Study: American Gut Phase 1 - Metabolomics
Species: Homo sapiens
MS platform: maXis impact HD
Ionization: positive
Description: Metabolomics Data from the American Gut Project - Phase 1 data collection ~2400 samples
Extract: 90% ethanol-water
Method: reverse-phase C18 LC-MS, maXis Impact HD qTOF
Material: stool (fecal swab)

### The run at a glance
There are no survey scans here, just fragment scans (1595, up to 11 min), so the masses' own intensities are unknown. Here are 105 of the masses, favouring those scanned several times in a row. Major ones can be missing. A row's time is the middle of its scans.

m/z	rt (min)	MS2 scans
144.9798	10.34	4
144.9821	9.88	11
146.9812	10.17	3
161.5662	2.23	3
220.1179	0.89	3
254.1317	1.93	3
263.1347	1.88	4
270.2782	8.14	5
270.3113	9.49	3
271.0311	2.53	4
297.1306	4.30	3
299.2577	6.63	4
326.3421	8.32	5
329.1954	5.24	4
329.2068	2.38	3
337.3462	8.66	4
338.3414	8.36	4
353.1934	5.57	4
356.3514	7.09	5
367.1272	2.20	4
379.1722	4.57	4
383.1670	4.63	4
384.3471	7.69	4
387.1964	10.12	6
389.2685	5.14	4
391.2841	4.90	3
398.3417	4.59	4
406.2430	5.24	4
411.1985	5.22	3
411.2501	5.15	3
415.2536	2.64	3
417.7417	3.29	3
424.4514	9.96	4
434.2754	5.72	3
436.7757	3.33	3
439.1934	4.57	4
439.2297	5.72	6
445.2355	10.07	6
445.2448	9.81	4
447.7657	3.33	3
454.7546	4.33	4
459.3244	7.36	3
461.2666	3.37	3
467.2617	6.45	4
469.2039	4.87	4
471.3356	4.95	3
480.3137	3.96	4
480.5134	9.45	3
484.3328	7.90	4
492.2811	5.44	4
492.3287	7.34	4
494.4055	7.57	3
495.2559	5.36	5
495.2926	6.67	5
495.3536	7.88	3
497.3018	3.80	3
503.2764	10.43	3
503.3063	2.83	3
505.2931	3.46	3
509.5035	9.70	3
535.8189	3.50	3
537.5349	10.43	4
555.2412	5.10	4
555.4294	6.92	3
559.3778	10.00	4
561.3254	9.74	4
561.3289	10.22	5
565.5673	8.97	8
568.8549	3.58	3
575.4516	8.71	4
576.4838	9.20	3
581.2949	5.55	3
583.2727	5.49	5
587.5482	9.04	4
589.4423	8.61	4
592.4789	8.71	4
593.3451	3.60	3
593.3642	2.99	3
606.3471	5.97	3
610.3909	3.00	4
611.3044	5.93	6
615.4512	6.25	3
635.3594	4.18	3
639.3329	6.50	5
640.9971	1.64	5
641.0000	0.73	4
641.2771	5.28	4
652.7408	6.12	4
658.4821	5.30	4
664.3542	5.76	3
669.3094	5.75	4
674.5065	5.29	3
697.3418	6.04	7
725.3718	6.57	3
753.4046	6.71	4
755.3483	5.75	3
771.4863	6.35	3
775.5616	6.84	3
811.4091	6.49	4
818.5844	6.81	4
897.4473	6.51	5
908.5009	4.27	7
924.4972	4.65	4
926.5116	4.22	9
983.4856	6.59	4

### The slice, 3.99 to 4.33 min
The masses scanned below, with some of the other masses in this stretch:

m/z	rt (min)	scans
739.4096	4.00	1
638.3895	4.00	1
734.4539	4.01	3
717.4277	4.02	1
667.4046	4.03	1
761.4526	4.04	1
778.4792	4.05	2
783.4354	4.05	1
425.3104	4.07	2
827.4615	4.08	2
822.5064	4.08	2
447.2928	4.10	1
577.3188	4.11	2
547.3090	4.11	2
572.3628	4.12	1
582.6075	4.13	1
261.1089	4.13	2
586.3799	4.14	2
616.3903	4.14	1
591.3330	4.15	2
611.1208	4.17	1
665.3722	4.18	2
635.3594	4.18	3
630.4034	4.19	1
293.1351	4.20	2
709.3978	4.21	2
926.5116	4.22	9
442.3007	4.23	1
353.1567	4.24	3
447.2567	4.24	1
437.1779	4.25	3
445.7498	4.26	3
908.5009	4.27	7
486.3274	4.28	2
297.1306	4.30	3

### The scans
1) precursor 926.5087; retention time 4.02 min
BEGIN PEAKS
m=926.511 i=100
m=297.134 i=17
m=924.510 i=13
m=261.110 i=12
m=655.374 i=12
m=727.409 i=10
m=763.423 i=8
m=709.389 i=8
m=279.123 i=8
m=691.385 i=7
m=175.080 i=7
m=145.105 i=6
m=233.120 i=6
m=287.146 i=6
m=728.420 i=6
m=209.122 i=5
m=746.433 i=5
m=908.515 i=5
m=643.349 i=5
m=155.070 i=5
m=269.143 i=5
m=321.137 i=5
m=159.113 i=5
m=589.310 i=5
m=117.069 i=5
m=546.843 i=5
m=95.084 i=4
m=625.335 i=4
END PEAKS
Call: [M+H]+ of C47H75NO17: Nystatin, CC1C=CC=CCCC=CC=CC=CC=CC(OC2OC(C)C(O)C(N)C2O)CC2OC(O)(CC(O)C(O)CCC(O)CC(O)CC(O)CC(=O)OC(C)C(C)C1O)CC(O)C2C(=O)O, or an isomer much like it. Confidence 0.99.
Ranked candidates for C47H75NO17 [M+H]+:
Nystatin, CC1C=CC=CCCC=CC=CC=CC=CC(OC2OC(C)C(O)C(N)C2O)CC2OC(O)(CC(O)C(O)CCC(O)CC(O)CC(O)CC(=O)OC(C)C(C)C1O)CC(O)C2C(=O)O: 34%
Amphotericin A, CC1C=CC=CCCC=CC=CC=CC=CC(OC2OC(C)C(O)C(N)C2O)CC2OC(O)(CC(O)CC(O)C(O)CCC(O)CC(O)CC(=O)OC(C)C(C)C1O)CC(O)C2C(=O)O: 9%
CC1C=CC=CCCC=CC=CC=CC=CC(OC2OC(C)C(O)C(N)C2O)CC(O)C(C(=O)O)C(O)CC(=O)CC(O)C(O)CCC(O)CC(O)CC(O)CC(=O)OC(C)C(C)C1O: 6%
CC1C=CC=CCC=CC=CC=CC=CCC(OC2OC(C)C(O)C(N)C2O)CC2OC(O)(CC(O)C(O)CCC(O)CC(O)CC(O)CC(=O)OC(C)C(C)C1O)CC(O)C2C(=O)O: 6%
something else: 45%

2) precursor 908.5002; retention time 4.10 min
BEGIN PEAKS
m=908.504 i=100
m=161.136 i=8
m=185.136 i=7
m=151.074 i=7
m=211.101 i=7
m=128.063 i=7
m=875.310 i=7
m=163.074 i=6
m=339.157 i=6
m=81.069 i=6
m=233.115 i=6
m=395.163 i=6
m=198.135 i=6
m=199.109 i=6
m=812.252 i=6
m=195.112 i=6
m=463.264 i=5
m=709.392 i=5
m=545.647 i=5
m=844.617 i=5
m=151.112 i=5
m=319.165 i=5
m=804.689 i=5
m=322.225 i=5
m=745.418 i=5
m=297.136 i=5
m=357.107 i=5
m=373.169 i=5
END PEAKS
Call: Comes out with scan 1, and together they fit one molecule, C47H75NO17, as [M+H]+ there and [M+H-H2O]+ here. The ion is then C47H74NO16+.

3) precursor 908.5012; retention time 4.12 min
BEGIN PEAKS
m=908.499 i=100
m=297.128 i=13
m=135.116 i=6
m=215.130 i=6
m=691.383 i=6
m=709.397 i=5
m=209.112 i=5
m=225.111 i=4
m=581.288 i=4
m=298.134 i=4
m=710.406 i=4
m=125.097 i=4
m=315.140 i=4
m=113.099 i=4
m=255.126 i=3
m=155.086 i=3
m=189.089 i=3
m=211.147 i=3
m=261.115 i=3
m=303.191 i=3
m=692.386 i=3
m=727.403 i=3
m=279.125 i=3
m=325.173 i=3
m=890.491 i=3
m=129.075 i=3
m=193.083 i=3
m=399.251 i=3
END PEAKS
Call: Comes out with scan 1, and together they fit one molecule, C47H75NO17, as [M+H]+ there and [M+H-H2O]+ here. So this ion is probably C47H74NO16+.
Ranked candidates:
CC1C=CC=CC=CC=CC=CC=CC=CC(OC2OC(C)C(O)C(N)C2O)CC2OC(O)(CC(O)CCCC(O)CC(O)CC(O)CC(=O)OC(C)C(C)C1O)CC(O)C2C(=O)O as [M+H]+: 5%
Nystatin, CC1C=CC=CCCC=CC=CC=CC=CC(OC2OC(C)C(O)C(N)C2O)CC2OC(O)(CC(O)C(O)CCC(O)CC(O)CC(O)CC(=O)OC(C)C(C)C1O)CC(O)C2C(=O)O as [M+H-H2O]+: 4%
CC1C=CC=CC=CC=CC=CC=CC=CC(OC2OC(C)C(O)C(N)C2O)CC2OC(O)(CC(O)CC(O)C(O)CCC(O)CCCC(=O)OC(C)C(C)C1O)CC(O)C2C(=O)O as [M+H]+: 4%
CC1C=CC=CC=CC=CC=CC=CC=CC(OC2OC(C)C(O)C(N)C2O)CC2OC(O)(CCCC(O)C(O)CCC(O)CC(O)CC(=O)OC(C)C(C)C1O)CC(O)C2C(=O)O as [M+H]+: 4%
CC1C=CC=CC=CC=CC=CC=CC=CC(OC2OC(C)C(O)C(N)C2O)CC2OC(O)(CCC2C(=O)O)CC(O)CC(O)C(O)CCC(O)CC(O)CC(=O)OC(C)C(C)C1O as [M+H]+: 4%
something else: 79%

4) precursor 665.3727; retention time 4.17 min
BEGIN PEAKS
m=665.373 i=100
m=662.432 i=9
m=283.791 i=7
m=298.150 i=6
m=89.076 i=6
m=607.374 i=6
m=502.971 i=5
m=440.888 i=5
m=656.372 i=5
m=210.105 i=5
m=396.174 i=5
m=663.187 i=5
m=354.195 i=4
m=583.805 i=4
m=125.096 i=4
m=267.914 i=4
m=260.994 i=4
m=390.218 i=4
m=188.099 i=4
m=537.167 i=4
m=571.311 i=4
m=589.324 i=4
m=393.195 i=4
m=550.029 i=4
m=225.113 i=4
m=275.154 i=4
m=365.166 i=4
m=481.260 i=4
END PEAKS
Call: Tentative composition C30H58NaO14+. This ion alone may not settle the call.

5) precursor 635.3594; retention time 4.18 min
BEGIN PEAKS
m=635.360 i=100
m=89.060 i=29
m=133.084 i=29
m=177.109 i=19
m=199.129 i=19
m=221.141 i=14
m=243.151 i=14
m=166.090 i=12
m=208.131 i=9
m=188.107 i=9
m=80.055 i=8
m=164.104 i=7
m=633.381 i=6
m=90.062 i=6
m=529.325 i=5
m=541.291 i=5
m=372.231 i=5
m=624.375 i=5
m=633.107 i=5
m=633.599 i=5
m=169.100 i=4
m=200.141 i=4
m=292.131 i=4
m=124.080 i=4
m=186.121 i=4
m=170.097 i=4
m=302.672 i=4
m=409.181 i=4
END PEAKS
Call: Tentative composition C29H56NaO13+. This ion alone may not settle the call.

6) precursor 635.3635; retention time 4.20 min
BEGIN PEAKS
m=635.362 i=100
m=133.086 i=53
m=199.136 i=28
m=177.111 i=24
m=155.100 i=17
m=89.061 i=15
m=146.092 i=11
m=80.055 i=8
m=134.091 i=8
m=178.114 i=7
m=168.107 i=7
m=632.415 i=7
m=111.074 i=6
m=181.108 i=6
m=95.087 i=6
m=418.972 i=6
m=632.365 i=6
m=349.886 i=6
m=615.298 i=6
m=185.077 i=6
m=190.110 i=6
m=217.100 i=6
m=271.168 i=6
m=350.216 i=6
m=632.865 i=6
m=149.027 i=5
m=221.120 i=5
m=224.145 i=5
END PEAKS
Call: Tentative composition C29H56NaO13+. This ion alone may not settle the call.

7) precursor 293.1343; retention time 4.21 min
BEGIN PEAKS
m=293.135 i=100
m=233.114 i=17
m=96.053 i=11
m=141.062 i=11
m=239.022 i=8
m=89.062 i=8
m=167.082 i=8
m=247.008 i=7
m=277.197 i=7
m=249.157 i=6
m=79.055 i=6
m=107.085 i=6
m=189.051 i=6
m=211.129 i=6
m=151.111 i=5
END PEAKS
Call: Losses from the precursor: C2H4O2 to 233.114. Tentative composition C14H22NaO5+. This scan alone may not settle the call.

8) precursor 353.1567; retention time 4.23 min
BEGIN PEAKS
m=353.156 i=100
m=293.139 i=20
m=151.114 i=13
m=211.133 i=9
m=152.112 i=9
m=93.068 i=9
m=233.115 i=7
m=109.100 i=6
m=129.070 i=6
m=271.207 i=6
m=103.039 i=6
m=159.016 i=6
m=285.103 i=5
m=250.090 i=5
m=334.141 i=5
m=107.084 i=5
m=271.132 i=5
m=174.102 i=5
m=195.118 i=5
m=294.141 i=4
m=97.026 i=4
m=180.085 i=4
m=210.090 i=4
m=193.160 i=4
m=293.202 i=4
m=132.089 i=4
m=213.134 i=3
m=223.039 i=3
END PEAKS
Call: Fragment formulas: 293.139 C16H21O5+, 211.133 C12H19O3+. Tentative composition C16H26NaO7+.

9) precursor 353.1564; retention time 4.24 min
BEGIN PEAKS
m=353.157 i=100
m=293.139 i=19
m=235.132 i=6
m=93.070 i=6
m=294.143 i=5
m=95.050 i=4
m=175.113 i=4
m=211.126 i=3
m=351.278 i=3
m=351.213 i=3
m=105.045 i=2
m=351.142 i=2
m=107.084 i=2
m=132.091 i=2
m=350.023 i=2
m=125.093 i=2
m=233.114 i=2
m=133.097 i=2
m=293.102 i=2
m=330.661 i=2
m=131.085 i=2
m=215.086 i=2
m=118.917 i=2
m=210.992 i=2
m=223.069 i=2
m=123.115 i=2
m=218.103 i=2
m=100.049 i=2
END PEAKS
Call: Fragments: 293.139 C16H21O5+, 235.132 C14H19O3+, 125.093 C6H14NaO+, 93.070 C7H9+. Tentative composition C16H26NaO7+. Confidence 0.84.

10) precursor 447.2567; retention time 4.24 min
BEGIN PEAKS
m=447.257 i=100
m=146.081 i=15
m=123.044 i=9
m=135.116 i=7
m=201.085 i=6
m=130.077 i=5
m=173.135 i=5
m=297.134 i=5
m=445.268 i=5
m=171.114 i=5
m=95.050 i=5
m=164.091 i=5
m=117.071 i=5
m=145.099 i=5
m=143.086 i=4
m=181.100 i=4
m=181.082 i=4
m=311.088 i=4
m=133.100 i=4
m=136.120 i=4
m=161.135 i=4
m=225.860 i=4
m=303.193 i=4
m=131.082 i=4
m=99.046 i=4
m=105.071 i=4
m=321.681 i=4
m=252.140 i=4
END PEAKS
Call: Tentative composition C20H40NaO9+. This ion alone may not settle the call.

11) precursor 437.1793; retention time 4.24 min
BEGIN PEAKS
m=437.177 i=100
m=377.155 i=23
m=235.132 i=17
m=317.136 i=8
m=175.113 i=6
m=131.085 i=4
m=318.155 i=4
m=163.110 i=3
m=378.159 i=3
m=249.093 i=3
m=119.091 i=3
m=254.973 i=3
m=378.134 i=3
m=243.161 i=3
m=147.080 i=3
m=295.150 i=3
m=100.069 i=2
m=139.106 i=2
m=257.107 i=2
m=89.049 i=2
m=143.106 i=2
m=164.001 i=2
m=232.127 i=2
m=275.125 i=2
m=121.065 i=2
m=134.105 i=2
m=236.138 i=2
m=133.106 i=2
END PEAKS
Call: Fragments: 377.155 C18H26NaO7+, 254.973 C7H4NaO9+, 249.093 C8H18NaO7+, 235.132 C14H19O3+, 163.110 C9H16NaO+, 131.085 C10H11+. Tentative composition C20H30NaO9+. Confidence 0.58.

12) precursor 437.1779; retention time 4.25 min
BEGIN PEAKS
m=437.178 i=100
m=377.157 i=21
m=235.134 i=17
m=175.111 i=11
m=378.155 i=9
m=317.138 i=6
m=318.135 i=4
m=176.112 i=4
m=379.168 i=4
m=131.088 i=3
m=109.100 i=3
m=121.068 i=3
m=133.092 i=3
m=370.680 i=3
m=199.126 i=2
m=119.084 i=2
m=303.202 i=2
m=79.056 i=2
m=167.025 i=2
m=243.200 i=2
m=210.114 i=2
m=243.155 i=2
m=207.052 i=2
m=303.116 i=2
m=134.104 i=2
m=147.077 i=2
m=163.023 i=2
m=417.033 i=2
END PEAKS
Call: Losses from the precursor: C2H4O2 to 377.157. Composition C20H30NaO9+; not identified further. This scan alone may not settle the call.

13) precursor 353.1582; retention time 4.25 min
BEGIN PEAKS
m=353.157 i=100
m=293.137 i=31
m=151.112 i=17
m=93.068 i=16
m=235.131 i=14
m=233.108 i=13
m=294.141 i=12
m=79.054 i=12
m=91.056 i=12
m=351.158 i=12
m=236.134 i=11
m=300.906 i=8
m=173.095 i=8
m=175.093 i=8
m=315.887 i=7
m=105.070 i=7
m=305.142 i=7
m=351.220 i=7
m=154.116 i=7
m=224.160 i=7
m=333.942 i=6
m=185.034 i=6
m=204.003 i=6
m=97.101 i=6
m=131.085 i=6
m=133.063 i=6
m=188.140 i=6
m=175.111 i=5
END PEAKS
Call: Losses from the precursor: C2H4O2 to 293.137, C6H12O6 to 173.095. Tentative composition C16H26NaO7+. This scan alone may not settle the call.

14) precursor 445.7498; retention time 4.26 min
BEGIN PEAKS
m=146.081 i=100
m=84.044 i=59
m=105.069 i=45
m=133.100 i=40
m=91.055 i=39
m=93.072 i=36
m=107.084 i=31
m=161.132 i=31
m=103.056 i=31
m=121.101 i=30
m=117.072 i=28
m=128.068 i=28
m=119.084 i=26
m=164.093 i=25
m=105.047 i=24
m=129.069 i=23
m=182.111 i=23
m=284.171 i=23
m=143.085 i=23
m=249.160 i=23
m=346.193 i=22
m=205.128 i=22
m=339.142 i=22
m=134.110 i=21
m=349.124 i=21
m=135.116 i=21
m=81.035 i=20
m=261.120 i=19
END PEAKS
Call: Low-mass fragments fit 161.132 C12H17+, 146.081 C6H12NO3+, 121.101 C9H13+, 105.069 C8H9+, 84.044 C4H6NO+.

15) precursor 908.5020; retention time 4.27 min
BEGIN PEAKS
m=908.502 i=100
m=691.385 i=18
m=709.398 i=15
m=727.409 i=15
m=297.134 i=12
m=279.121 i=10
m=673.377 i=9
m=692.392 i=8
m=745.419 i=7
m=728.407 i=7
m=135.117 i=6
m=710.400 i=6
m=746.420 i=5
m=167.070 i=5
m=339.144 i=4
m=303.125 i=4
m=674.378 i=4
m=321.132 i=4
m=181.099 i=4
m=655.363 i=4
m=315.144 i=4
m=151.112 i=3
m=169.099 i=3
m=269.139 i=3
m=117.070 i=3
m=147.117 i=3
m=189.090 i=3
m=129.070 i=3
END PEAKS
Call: This mass peaks at the same time as that of scan 1, and together they fit one molecule, C47H75NO17, as [M+H]+ there and [M+H-H2O]+ here. So this ion is probably C47H74NO16+.
Ranked candidates:
Nystatin, CC1C=CC=CCCC=CC=CC=CC=CC(OC2OC(C)C(O)C(N)C2O)CC2OC(O)(CC(O)C(O)CCC(O)CC(O)CC(O)CC(=O)OC(C)C(C)C1O)CC(O)C2C(=O)O as [M+H-H2O]+: 9%
CC1C=CC=CC=CC=CC=CC=CC=CC(OC2OC(C)C(O)C(N)C2O)CC2OC(O)(CC(O)CC(O)C(O)CCC(O)CC(O)CC(=O)OC(C)C(C)C1)CC(O)C2C(=O)O as [M+H]+: 5%
CC1C=CC=CC=CC=CC=CC=CC=CC(OC2OC(C)C(O)C(N)C2O)CC2OC(O)(CCC2C(=O)O)CC(O)CC(O)C(O)CCC(O)CC(O)CC(=O)OC(C)C(C)C1O as [M+H]+: 4%
CC1C=CC=CC=CC=CC=CC=CC=CC(OC2OC(C)C(O)C(N)C2O)CC2OC(O)(CC(O)CCCC(O)CC(O)CC(O)CC(=O)OC(C)C(C)C1O)CC(O)C2C(=O)O as [M+H]+: 3%
something else: 79%

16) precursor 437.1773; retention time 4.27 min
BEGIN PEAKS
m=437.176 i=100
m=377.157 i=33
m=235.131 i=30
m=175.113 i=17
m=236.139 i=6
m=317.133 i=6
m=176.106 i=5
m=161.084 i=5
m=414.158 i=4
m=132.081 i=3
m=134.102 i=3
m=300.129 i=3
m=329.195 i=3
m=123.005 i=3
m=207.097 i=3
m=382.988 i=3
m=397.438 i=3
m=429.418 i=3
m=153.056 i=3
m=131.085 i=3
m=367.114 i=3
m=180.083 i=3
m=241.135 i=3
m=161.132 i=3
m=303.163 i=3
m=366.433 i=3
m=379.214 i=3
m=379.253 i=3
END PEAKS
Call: Losses from the precursor: C2H4O2 to 377.157. Tentative composition C20H30NaO9+. Confidence 0.84.

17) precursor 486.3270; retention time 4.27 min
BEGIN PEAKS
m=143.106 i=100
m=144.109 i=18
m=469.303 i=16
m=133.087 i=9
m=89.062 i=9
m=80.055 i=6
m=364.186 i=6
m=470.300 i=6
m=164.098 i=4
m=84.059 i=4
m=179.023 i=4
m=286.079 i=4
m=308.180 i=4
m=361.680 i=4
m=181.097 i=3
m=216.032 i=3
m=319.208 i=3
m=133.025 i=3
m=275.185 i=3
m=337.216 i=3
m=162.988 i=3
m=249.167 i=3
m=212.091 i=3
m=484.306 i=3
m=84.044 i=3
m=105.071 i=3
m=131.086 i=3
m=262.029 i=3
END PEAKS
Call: Tentative composition C22H48NO10+. This ion alone may not settle the call. Confidence 0.73.

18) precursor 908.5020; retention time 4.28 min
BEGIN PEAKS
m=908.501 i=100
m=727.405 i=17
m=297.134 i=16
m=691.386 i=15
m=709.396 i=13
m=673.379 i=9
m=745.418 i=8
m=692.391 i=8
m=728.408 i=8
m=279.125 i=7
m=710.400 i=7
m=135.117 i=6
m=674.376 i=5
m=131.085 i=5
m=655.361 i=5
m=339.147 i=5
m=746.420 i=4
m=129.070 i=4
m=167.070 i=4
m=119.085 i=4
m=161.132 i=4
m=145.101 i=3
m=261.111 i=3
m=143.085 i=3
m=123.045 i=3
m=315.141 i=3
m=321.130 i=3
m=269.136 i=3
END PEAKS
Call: This mass peaks at the same time as that of scan 1, and together they fit one molecule, C47H75NO17, as [M+H]+ there and [M+H-H2O]+ here. So this ion is probably C47H74NO16+.
Ranked candidates:
Nystatin, CC1C=CC=CCCC=CC=CC=CC=CC(OC2OC(C)C(O)C(N)C2O)CC2OC(O)(CC(O)C(O)CCC(O)CC(O)CC(O)CC(=O)OC(C)C(C)C1O)CC(O)C2C(=O)O as [M+H-H2O]+: 9%
CC1C=CC=CC=CC=CC=CC=CC=CC(OC2OC(C)C(O)C(N)C2O)CC2OC(O)(CC(O)CC(O)C(O)CCC(O)CC(O)CC(=O)OC(C)C(C)C1)CC(O)C2C(=O)O as [M+H]+: 5%
Amphotericin A, CC1C=CC=CCCC=CC=CC=CC=CC(OC2OC(C)C(O)C(N)C2O)CC2OC(O)(CC(O)CC(O)C(O)CCC(O)CC(O)CC(=O)OC(C)C(C)C1O)CC(O)C2C(=O)O as [M+H-H2O]+: 5%
CC1C=CC=CC=CC=CC=CC=CC=CC(OC2OC(C)C(O)C(N)C2O)CC2OC(CC(O)CC(O)C(O)CCC(O)CC(O)CC(=O)OC(C)C(C)C1O)CC(O)C2C(=O)O as [M+H]+: 4%
CC1C=CC=CC=CC=CC=CC=CC=CC(OC2OC(C)C(O)C(N)C2O)CC2OC(O)(CCC2C(=O)O)CC(O)CC(O)C(O)CCC(O)CC(O)CC(=O)OC(C)C(C)C1O as [M+H]+: 4%
something else: 73%

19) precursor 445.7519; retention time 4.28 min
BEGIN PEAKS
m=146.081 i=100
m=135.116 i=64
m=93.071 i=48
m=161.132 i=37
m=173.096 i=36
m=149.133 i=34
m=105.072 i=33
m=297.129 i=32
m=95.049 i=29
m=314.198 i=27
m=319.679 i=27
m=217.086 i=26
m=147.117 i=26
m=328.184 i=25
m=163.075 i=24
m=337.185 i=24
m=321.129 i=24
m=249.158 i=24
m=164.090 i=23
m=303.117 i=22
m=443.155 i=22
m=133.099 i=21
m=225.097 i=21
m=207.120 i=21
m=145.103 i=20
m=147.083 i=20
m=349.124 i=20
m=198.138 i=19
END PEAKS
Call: Low-mass fragments fit 161.132 C12H17+, 149.133 C11H17+, 147.117 C11H15+, 146.081 C6H12NO3+.

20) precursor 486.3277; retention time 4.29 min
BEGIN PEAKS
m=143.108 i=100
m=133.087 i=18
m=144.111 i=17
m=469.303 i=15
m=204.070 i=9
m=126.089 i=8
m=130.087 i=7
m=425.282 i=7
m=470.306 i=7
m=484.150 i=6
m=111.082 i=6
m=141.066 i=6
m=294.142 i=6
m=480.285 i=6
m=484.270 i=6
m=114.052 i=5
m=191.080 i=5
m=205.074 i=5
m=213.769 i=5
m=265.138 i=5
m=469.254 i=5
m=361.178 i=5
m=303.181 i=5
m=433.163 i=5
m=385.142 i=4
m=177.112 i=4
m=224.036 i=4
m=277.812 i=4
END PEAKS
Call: Tentative composition C22H48NO10+. This scan alone may not settle the call.

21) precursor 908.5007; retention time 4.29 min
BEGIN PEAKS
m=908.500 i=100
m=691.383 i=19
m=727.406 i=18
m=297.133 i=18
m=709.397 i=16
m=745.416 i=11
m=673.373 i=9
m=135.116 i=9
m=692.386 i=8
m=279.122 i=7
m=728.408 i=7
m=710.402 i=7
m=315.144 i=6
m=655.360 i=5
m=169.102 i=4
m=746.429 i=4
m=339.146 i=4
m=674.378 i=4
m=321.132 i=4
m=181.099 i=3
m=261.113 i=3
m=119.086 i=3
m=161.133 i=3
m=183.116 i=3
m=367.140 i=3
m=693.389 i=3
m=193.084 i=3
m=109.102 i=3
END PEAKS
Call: This mass peaks at the same time as that of scan 1, and the two masses fit one molecule, C47H75NO17, as [M+H]+ there and [M+H-H2O]+ here. That would make the ion C47H74NO16+.

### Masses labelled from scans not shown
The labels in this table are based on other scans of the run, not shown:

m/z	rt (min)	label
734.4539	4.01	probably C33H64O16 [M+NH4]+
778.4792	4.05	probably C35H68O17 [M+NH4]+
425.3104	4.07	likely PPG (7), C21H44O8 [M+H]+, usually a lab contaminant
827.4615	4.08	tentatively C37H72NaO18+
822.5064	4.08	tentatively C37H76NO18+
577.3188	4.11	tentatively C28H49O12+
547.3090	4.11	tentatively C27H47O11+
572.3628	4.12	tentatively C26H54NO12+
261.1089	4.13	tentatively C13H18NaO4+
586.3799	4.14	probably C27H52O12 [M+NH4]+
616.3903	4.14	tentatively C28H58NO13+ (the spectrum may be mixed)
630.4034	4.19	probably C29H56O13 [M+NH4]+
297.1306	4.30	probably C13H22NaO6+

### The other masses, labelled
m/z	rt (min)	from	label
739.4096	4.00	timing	probably [M+Na]+ of the molecule that gives 734.4539 (C33H64O16)
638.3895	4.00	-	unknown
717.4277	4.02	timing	probably [M+H]+ of the molecule that gives 734.4539 (C33H64O16)
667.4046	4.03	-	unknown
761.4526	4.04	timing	probably [M+H]+ of the molecule that gives 778.4792 (C35H68O17)
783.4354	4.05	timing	probably [M+Na]+ of the molecule that gives 778.4792 (C35H68O17)
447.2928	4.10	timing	probably [M+Na]+ of the molecule that gives 425.3104 (likely PPG (7)), usually a lab contaminant
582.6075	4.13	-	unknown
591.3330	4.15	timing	probably [M+Na]+ of the molecule that gives 586.3799 (C27H52O12)
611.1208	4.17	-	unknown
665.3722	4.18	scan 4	tentatively C30H58NaO14+
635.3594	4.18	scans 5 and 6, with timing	probably [M+Na]+ of the molecule that gives 630.4034 (C29H56O13)
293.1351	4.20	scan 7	tentatively C14H22NaO5+
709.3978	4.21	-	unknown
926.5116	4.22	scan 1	Nystatin or an isomer, C47H75NO17 [M+H]+
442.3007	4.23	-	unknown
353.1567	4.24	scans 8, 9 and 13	tentatively C16H26NaO7+
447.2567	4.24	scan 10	tentatively C20H40NaO9+
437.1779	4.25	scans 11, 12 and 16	tentatively C20H30NaO9+
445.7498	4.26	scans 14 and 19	unknown
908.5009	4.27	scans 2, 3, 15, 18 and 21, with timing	probably [M+H-H2O]+ of the molecule that gives 926.5116 (Nystatin or an isomer)
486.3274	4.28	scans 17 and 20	tentatively C22H48NO10+

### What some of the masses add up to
- At 4.01 min, 3 masses probably come from one molecule, C33H64O16: 734.4539 [M+NH4]+, 717.4277 [M+H]+ and 739.4096 [M+Na]+.
- At 4.05 min, 3 masses probably come from one molecule, C35H68O17: 778.4792 [M+NH4]+, 761.4526 [M+H]+ and 783.4354 [M+Na]+.
- At 4.07 min, 2 masses probably come from one molecule, likely PPG (7) (C21H44O8), usually a lab contaminant: 425.3104 [M+H]+ and 447.2928 [M+Na]+.
- At 4.14 min, 2 masses probably come from one molecule, C27H52O12: 586.3799 [M+NH4]+ and 591.3330 [M+Na]+.
- At 4.19 min, 2 masses probably come from one molecule, C29H56O13: 630.4034 [M+NH4]+ and 635.3594 [M+Na]+.
- At 4.22 min, 2 masses probably come from one molecule, Nystatin or an isomer (C47H75NO17): 926.5116 [M+H]+ and 908.5009 [M+H-H2O]+.